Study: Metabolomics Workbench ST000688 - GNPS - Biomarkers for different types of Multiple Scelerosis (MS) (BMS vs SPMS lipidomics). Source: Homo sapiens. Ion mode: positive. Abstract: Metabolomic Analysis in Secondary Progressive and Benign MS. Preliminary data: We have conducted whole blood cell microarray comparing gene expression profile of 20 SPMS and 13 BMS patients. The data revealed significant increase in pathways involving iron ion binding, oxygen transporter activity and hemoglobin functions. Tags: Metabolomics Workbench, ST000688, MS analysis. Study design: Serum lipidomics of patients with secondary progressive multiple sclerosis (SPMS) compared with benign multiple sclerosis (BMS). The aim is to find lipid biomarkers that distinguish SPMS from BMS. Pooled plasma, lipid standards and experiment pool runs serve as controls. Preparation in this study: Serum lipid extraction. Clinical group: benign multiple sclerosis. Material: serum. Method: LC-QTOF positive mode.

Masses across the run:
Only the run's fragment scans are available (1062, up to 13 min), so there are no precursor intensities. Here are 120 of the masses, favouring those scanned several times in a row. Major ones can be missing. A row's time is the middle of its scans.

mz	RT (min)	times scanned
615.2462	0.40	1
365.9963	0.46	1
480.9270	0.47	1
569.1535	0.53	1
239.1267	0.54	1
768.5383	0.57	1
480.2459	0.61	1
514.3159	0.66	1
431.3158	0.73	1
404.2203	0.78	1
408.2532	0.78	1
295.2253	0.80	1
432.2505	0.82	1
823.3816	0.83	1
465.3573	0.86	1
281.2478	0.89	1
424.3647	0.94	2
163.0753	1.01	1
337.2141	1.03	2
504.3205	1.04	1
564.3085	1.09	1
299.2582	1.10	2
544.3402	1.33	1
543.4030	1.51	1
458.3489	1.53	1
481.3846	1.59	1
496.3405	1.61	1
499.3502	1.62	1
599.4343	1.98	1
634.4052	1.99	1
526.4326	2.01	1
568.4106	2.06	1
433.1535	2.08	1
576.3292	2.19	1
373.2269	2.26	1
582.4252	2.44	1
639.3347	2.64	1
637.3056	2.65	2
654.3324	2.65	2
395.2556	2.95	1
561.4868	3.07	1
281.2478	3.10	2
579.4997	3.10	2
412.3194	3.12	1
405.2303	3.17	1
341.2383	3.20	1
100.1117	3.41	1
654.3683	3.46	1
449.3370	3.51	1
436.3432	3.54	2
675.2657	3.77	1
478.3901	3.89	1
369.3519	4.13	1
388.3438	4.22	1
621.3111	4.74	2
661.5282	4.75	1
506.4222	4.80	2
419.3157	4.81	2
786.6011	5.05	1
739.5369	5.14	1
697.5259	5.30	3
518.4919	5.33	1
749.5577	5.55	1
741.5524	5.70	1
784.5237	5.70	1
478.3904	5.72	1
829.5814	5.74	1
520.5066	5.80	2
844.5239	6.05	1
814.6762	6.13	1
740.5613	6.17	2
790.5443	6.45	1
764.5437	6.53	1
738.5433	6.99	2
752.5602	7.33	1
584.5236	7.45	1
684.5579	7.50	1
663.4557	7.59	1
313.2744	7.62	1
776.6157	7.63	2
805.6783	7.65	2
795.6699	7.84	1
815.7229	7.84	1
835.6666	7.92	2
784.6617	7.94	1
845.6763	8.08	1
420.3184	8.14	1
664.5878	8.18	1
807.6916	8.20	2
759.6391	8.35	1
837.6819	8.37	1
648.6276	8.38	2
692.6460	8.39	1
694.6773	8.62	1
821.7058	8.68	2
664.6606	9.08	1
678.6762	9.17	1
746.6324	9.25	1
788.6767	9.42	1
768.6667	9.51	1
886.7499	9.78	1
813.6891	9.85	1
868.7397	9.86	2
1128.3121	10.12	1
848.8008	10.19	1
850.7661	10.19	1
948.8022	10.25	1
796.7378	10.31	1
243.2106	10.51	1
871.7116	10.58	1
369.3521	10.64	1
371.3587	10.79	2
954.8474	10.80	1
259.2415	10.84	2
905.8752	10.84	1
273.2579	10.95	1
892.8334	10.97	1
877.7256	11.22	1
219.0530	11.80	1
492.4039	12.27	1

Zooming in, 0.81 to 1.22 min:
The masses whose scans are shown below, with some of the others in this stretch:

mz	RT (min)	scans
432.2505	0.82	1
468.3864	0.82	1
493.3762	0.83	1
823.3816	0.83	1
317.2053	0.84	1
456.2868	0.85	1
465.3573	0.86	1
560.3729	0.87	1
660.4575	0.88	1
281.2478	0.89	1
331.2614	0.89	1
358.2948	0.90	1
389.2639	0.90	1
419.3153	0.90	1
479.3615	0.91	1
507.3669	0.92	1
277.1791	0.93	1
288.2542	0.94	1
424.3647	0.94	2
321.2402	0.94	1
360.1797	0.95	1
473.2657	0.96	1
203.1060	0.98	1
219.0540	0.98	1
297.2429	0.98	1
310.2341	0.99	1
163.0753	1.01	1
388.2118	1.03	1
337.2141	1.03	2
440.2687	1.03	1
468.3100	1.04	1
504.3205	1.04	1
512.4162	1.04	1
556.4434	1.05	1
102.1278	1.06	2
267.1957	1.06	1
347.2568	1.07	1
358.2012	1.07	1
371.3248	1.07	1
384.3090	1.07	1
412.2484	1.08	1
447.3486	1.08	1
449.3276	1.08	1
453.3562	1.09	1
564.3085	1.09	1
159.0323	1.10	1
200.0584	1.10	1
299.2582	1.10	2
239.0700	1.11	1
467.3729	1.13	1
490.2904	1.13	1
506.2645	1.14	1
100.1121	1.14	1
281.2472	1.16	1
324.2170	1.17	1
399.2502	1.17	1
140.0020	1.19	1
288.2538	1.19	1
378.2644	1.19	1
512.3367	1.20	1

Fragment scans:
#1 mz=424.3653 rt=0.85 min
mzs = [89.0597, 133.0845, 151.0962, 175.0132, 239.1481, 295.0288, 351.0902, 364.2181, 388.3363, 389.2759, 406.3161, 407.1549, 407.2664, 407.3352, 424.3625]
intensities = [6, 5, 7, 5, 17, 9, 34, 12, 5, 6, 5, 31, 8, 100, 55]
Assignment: [M+NH4]+ of C22H46O6; probably Laureth-5, CCCCCCCCCCCCOCCOCCOCCOCCOCCO or a near isomer. Estimated probability 0.76.
Peak formulas, by exact mass:
- m/z 151.0962 C6H15O4+
- m/z 239.1481 C10H23O6+
- m/z 407.3352 C22H47O6+ (NH3 lost)
- m/z 424.3625 C22H50NO6+ precursor

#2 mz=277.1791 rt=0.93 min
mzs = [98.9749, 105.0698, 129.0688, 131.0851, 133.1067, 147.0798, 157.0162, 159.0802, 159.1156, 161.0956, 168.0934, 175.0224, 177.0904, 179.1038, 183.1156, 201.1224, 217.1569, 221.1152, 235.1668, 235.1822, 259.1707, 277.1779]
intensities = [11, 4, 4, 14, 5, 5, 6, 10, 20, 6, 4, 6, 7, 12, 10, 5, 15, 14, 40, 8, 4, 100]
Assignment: Ion formula probably C17H25O3+.

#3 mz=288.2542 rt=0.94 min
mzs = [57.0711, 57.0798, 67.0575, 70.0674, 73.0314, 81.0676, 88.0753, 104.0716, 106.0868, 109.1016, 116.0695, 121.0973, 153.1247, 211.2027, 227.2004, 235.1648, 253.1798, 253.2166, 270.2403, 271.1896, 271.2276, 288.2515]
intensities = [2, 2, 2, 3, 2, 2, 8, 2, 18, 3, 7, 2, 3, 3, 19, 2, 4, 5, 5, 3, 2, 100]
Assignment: [M+H]+ of C16H33NO3; probably Lauryl diethanolamide, CCCCCCCCCCCC(=O)N(CCO)CCO or a near isomer. Estimated probability 0.85.
Peak formulas, by exact mass:
- m/z 88.0753 C4H10NO+
- m/z 106.0868 C4H12NO2+
- m/z 109.1016 C8H13+
- m/z 116.0695 C5H10NO2+
- m/z 227.2004 C14H27O2+ (C2H7NO lost)
- m/z 253.2166 C16H29O2+ (H2O + NH3 lost)
- m/z 270.2403 C16H32NO2+ (H2O lost)
- m/z 271.2276 C16H31O3+ (NH3 lost)
- m/z 288.2515 C16H34NO3+ precursor

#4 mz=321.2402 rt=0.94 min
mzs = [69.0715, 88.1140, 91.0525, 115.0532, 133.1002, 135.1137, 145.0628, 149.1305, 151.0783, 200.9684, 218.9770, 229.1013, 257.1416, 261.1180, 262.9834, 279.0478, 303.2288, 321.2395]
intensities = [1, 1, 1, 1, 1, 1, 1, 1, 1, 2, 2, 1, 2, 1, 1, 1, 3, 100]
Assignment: Composition C18H34NaO3+; not identified further. Another ion of the same compound would help confirm this.

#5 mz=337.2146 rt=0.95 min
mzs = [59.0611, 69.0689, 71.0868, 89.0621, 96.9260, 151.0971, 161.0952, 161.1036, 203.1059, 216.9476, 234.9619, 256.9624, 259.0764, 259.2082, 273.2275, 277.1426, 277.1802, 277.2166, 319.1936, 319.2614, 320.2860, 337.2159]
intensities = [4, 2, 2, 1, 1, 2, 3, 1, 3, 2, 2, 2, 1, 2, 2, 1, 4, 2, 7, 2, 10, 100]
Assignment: Small ions: 69.0689 C5H9+, 59.0611 C2H7N2+.

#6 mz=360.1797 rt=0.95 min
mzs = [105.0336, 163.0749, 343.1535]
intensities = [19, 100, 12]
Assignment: [M+NH4]+ of C20H22O5; a weak lead is Di(propylene glycol) dibenzoate, CC(COCC(C)OC(=O)c1ccccc1)OC(=O)c1ccccc1 or something close to it. Estimated probability 0.58.
Peak formulas, by exact mass:
- m/z 105.0336 C7H5O+
- m/z 163.0749 C10H11O2+
- m/z 343.1535 C20H23O5+ (NH3 lost)
Chance of each structure for C20H22O5 [M+NH4]+:
- Di(propylene glycol) dibenzoate, CC(COCC(C)OC(=O)c1ccccc1)OC(=O)c1ccccc1 0.40
- 3-(3-benzoyloxypropoxy)propyl benzoate, O=C(OCCCOCCCOC(=O)c1ccccc1)c1ccccc1 0.08
- 2-(2-benzoyloxypropoxy)propyl benzoate, CC(COC(=O)c1ccccc1)OCC(C)OC(=O)c1ccccc1 0.04
- 2-(1-benzoyloxypropan-2-yloxy)propyl benzoate, CC(COC(=O)c1ccccc1)OC(C)COC(=O)c1ccccc1 0.03
- none of these 0.45

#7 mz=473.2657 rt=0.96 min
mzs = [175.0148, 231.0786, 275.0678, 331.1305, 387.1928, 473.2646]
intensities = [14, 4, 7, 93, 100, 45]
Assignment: Ion formula probably C22H43NaO7P+. Another ion of the same compound would help confirm this.

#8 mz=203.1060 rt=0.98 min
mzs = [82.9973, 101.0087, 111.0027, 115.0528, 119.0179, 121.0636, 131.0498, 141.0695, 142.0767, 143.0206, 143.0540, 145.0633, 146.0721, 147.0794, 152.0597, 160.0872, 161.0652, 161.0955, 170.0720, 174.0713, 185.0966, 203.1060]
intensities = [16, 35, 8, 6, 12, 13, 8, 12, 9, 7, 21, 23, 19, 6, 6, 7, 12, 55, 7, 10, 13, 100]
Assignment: Composition C13H15O2+; not identified further. This scan alone may not settle the call.

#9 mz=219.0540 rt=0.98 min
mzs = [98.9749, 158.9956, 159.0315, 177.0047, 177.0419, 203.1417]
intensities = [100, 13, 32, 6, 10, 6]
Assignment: Likely metal adduct ion. Estimated probability 0.60.

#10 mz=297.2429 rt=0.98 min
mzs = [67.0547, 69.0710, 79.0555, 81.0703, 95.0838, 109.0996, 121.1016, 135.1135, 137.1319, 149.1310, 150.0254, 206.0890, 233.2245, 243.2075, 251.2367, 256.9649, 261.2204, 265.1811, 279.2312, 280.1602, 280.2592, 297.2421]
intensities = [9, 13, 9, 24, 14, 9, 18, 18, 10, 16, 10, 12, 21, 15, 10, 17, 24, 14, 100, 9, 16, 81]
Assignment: Composition C18H33O3+; not identified further. Estimated probability 1.00.
Peak formulas, by exact mass:
- m/z 67.0547 C5H7+
- m/z 81.0703 C6H9+
- m/z 121.1016 C9H13+
- m/z 137.1319 C10H17+
- m/z 233.2245 C17H29+ (CH2O2 + H2O lost)
- m/z 251.2367 C17H31O+ (CH2O2 lost)
- m/z 261.2204 C18H29O+ (2 H2O lost)
- m/z 279.2312 C18H31O2+ (H2O lost)
- m/z 297.2421 C18H33O3+ precursor

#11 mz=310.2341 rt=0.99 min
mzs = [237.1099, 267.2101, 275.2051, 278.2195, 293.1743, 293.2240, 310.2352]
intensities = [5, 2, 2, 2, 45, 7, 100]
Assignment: Comes out with scan 3, and together they fit one molecule, C16H33NO3, as [M+H]+ there and [M+Na]+ here. So this ion is probably C16H33NNaO3+.

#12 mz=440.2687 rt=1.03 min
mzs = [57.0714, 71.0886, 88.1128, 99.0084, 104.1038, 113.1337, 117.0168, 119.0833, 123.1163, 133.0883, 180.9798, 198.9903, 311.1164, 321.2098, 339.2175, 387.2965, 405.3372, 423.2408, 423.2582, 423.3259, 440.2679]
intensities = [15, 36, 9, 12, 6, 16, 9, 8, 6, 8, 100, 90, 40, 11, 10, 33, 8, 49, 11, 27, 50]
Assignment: [M+NH4]+ of C20H38O7S, probably Docusate, CCCCC(CC)COC(=O)CC(C(=O)OCC(CC)CCCC)S(=O)(=O)O. Estimated probability 0.74.
Peak formulas, by exact mass:
- m/z 123.1163 C9H15+
- m/z 180.9798 C4H5O6S+
- m/z 198.9903 C4H7O7S+
- m/z 311.1164 C12H23O7S+
- m/z 321.2098 C16H33O4S+
- m/z 423.2408 C20H39O7S+ (NH3 lost)
- m/z 440.2679 C20H42NO7S+ precursor
Chance of each structure for C20H38O7S [M+NH4]+:
- Docusate, CCCCC(CC)COC(=O)CC(C(=O)OCC(CC)CCCC)S(=O)(=O)O 0.74
- 1,4-dioctoxy-1,4-dioxobutane-2-sulfonic acid, CCCCCCCCOC(=O)CC(C(=O)OCCCCCCCC)S(=O)(=O)O 0.04
- none of these 0.22

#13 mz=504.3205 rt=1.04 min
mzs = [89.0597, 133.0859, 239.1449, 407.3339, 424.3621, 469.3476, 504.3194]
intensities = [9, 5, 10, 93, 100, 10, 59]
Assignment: Mass differences fit SO3 to 424.3621. Small ions: 133.0859 C6H13O3+, 89.0597 C4H9O2+.

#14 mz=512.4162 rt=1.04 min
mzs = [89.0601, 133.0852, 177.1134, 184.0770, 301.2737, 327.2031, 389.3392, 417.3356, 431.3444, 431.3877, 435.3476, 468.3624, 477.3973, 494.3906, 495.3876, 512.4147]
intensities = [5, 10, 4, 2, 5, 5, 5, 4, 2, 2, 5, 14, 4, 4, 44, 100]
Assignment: Mass differences fit NH3 to 495.3876. Small ions: 89.0601 C4H9O2+.

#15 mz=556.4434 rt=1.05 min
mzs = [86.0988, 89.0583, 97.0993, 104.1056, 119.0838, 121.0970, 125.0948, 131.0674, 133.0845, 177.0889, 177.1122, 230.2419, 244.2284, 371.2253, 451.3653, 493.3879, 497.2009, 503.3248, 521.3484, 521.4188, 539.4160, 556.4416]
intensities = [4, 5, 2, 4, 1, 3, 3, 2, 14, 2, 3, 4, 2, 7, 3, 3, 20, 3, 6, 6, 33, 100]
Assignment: Ion C28H62NO9+, likely [M+NH4]+ of C28H58O9; structure open.

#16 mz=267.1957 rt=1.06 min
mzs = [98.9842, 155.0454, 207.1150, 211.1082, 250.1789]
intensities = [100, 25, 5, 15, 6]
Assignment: Ion formula probably C16H27O3+. The call may need more than this one scan. Much of the strong signal is not assigned to this ion.

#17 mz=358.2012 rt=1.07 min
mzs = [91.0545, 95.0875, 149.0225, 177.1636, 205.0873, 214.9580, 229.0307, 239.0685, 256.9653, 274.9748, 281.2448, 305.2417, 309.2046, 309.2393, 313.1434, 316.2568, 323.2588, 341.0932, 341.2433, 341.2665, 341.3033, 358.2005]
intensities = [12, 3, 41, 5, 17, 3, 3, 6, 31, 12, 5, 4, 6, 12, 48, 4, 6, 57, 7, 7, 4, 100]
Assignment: Mass differences fit C2H7N to 313.1434. Small ions: 91.0545 C7H7+. Possible markers: 91.0545 (benzyl or tropylium).

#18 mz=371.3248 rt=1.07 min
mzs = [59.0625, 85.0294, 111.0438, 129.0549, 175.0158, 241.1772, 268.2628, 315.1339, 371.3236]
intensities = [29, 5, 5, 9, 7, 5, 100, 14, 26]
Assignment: Ion formula probably C21H43N2O3+. Estimated probability 0.70.
Peak formulas, by exact mass:
- m/z 111.0438 C6H7O2+
- m/z 129.0549 C6H9O3+
- m/z 268.2628 C17H34NO+
- m/z 371.3236 C21H43N2O3+ precursor

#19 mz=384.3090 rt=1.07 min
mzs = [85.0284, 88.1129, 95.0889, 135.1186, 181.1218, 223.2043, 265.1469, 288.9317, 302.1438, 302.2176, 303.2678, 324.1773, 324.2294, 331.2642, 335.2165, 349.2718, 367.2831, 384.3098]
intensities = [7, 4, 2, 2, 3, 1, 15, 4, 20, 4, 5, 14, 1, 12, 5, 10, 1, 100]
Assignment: Ion formula probably C20H43NNaO4+. Another ion of the same compound would help confirm this.

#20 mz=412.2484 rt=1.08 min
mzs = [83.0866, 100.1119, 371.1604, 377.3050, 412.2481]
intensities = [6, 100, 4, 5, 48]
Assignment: Small ions: 100.1119 C6H14N+. Candidate ion formulas, none certain: C25H34NO4+ 0.48.

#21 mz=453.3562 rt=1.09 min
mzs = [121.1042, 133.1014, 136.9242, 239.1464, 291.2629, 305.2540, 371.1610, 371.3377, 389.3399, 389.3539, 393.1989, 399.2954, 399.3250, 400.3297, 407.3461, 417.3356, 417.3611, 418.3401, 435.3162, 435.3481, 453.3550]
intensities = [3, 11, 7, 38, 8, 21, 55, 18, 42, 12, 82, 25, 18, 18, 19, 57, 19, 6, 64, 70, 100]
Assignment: Mass differences fit CH2O2 + H2O to 389.3399. Small ions: 133.1014 C10H13+.

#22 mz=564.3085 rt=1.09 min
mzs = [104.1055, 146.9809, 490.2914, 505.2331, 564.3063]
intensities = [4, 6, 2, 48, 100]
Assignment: Tentatively the lipid LPC 20:5 (C28H48NO7P, [M+Na]+). Estimated probability 0.66.
Peak formulas, by exact mass:
- m/z 146.9809 C2H5NaO4P+
- m/z 505.2331 C25H39NaO7P+ (C3H9N lost)
- m/z 564.3063 C28H48NNaO7P+ precursor

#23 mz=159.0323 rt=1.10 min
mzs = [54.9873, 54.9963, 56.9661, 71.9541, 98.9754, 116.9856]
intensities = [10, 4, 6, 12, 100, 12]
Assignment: Likely inorganic or metal-containing ion. Estimated probability 0.80.

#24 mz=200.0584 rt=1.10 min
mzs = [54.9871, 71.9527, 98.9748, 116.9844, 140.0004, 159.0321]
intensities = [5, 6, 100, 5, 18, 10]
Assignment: Reads as calcium adduct ion (CaC7H14NO3+). Estimated probability 0.58.

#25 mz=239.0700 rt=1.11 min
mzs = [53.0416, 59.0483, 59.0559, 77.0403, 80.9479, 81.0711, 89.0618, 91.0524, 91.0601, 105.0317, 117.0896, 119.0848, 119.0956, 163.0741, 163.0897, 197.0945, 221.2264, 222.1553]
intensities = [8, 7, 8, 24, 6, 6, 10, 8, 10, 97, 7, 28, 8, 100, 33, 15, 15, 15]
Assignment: Ion formula probably C15H11O3+. The call may need more than this one scan.

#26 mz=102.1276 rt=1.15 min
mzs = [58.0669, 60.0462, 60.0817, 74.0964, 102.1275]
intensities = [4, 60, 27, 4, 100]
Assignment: Ion formula probably C6H16N+.

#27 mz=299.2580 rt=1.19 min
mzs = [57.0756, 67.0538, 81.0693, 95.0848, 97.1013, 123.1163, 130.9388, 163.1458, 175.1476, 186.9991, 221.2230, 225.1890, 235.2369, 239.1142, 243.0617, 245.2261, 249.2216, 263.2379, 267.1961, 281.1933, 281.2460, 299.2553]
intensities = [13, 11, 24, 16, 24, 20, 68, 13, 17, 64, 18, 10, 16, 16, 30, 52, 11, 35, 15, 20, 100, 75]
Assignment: Composition C18H35O3+; not identified further. This scan alone may not settle the call.

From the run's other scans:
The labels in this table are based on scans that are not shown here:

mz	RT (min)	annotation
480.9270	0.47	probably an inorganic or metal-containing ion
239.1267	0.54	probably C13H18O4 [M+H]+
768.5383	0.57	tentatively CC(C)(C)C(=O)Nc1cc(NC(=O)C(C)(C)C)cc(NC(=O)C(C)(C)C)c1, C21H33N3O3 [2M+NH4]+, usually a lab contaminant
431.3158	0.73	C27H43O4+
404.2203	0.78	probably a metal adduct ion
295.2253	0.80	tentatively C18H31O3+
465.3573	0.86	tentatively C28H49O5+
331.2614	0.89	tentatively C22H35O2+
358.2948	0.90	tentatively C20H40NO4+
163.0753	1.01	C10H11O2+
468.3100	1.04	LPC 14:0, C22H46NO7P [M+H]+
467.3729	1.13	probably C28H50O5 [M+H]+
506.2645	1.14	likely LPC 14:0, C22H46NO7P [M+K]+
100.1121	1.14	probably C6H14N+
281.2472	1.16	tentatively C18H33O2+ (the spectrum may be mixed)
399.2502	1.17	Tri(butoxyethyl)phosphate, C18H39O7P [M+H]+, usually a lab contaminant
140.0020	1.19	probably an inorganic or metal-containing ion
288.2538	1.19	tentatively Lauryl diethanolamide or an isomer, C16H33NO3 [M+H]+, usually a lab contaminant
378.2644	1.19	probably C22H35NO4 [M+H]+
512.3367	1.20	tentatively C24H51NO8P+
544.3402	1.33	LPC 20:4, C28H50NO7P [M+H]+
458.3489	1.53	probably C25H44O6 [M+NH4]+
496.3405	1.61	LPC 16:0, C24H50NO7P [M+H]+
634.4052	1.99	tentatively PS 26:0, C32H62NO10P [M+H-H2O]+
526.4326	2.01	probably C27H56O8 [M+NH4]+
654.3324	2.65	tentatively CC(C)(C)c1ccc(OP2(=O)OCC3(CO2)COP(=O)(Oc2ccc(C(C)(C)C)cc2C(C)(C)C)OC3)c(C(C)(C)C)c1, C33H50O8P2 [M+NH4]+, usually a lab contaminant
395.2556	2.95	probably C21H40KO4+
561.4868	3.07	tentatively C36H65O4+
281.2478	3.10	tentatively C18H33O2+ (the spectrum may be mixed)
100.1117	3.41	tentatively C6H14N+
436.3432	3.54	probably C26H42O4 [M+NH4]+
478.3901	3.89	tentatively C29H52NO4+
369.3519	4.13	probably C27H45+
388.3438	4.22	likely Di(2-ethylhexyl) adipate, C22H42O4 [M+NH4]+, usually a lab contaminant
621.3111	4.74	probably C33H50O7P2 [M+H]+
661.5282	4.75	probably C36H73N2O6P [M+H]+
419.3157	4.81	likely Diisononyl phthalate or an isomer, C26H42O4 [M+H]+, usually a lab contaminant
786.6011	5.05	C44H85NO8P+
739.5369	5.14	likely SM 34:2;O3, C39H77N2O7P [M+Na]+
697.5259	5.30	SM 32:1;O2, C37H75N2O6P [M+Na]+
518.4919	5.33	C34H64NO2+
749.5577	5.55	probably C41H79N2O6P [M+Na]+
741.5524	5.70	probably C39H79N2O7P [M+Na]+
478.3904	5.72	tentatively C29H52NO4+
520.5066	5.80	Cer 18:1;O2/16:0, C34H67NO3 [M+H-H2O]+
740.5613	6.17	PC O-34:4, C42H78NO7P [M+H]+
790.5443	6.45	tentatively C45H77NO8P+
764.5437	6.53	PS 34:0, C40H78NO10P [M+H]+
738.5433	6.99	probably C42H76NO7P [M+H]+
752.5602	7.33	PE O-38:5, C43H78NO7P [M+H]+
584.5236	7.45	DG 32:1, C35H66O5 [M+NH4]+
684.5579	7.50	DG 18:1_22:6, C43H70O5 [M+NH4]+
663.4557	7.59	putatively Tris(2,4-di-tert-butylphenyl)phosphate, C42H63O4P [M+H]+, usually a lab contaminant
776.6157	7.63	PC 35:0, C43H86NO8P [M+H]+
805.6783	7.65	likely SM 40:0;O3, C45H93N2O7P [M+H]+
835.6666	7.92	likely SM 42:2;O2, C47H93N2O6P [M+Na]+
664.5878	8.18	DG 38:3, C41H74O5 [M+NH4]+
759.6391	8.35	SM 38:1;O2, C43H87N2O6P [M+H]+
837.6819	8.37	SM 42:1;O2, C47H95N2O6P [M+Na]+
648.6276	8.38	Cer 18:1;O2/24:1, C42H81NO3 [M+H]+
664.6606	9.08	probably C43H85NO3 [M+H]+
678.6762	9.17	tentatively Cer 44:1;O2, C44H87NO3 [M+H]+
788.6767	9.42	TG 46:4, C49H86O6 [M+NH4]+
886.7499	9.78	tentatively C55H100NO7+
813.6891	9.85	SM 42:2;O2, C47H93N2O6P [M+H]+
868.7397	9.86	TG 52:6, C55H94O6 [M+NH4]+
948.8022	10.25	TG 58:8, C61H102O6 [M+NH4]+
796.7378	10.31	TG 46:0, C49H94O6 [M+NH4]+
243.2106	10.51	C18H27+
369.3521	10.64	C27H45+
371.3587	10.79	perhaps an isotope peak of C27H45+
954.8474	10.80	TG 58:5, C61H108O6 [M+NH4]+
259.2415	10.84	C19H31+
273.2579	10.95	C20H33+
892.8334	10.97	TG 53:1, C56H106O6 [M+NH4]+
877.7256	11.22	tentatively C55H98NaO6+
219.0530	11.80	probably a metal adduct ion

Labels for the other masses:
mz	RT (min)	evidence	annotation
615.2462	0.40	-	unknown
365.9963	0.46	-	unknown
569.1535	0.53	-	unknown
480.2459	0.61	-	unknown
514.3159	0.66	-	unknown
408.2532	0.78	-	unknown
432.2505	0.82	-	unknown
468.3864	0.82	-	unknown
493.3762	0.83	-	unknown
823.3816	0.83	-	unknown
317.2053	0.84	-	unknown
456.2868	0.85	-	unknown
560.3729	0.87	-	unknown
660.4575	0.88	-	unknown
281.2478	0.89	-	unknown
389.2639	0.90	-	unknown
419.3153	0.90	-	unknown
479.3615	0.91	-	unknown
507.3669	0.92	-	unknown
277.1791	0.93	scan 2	tentatively C17H25O3+
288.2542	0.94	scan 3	likely Lauryl diethanolamide or an isomer, C16H33NO3 [M+H]+, usually a lab contaminant
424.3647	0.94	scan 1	likely Laureth-5 or an isomer, C22H46O6 [M+NH4]+, usually a lab contaminant
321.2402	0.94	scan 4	probably C18H34NaO3+
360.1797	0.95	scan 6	tentatively Di(propylene glycol) dibenzoate or an isomer, C20H22O5 [M+NH4]+, usually a lab contaminant
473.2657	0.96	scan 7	tentatively C22H43NaO7P+
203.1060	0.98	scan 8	probably C13H15O2+
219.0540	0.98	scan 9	probably a metal adduct ion
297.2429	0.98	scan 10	C18H33O3+
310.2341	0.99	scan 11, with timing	probably [M+Na]+ of the molecule that gives 288.2542 (likely Lauryl diethanolamide or an isomer), usually a lab contaminant
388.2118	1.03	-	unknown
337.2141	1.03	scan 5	unknown
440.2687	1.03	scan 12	likely Docusate, C20H38O7S [M+NH4]+, usually a lab contaminant
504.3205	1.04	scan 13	unknown
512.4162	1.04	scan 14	unknown
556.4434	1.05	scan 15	probably C28H58O9 [M+NH4]+
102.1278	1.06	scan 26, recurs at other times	tentatively C6H16N+ (perhaps background, or a peak's tail)
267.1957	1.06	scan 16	tentatively C16H27O3+ (the spectrum may be mixed)
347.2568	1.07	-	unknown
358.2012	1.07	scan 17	unknown
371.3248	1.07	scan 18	tentatively C21H43N2O3+
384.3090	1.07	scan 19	tentatively C20H43NNaO4+
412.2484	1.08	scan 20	unknown
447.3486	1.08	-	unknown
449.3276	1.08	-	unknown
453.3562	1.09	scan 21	unknown
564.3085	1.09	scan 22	tentatively LPC 20:5, C28H48NO7P [M+Na]+
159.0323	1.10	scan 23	probably an inorganic or metal-containing ion
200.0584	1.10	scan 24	probably a calcium adduct ion
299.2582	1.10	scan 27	probably C18H35O3+
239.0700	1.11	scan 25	tentatively C15H11O3+
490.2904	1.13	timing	probably [M+Na]+ of the molecule that gives 506.2645 (likely LPC 14:0)
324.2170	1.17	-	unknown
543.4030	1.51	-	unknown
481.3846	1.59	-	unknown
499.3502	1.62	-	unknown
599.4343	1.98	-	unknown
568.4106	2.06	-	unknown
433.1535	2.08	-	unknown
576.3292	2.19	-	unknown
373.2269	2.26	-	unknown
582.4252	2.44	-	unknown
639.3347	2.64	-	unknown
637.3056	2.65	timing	probably [M+H]+ of the molecule that gives 654.3324 (C33H50O8P2), usually a lab contaminant
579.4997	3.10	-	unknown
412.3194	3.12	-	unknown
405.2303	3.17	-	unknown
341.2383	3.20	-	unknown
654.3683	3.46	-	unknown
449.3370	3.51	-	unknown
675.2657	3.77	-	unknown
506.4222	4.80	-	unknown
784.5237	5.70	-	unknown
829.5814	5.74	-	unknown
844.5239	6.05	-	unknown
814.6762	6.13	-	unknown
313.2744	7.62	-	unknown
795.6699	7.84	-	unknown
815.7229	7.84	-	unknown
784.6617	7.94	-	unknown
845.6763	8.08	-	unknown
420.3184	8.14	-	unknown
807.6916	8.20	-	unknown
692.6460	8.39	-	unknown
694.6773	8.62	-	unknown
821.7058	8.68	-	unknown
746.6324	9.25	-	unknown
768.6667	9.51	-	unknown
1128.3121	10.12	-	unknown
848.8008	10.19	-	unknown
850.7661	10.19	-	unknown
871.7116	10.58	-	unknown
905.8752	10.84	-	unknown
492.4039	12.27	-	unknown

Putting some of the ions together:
- At 0.94 min, 2 masses probably come from one molecule, likely Lauryl diethanolamide or an isomer (C16H33NO3), usually a lab contaminant: 288.2542 [M+H]+ and 310.2341 [M+Na]+.
- At 1.14 min, 2 masses probably come from one molecule, likely LPC 14:0 (C22H46NO7P): 506.2645 [M+K]+ and 490.2904 [M+Na]+.
- At 2.65 min, 2 masses probably come from one molecule, tentatively CC(C)(C)c1ccc(OP2(=O)OCC3(CO2)COP(=O)(Oc2ccc(C(C)(C)C)cc2C(C)(C)C)OC3)c(C(C)(C)C)c1 (C33H50O8P2), usually a lab contaminant: 654.3324 [M+NH4]+ and 637.3056 [M+H]+.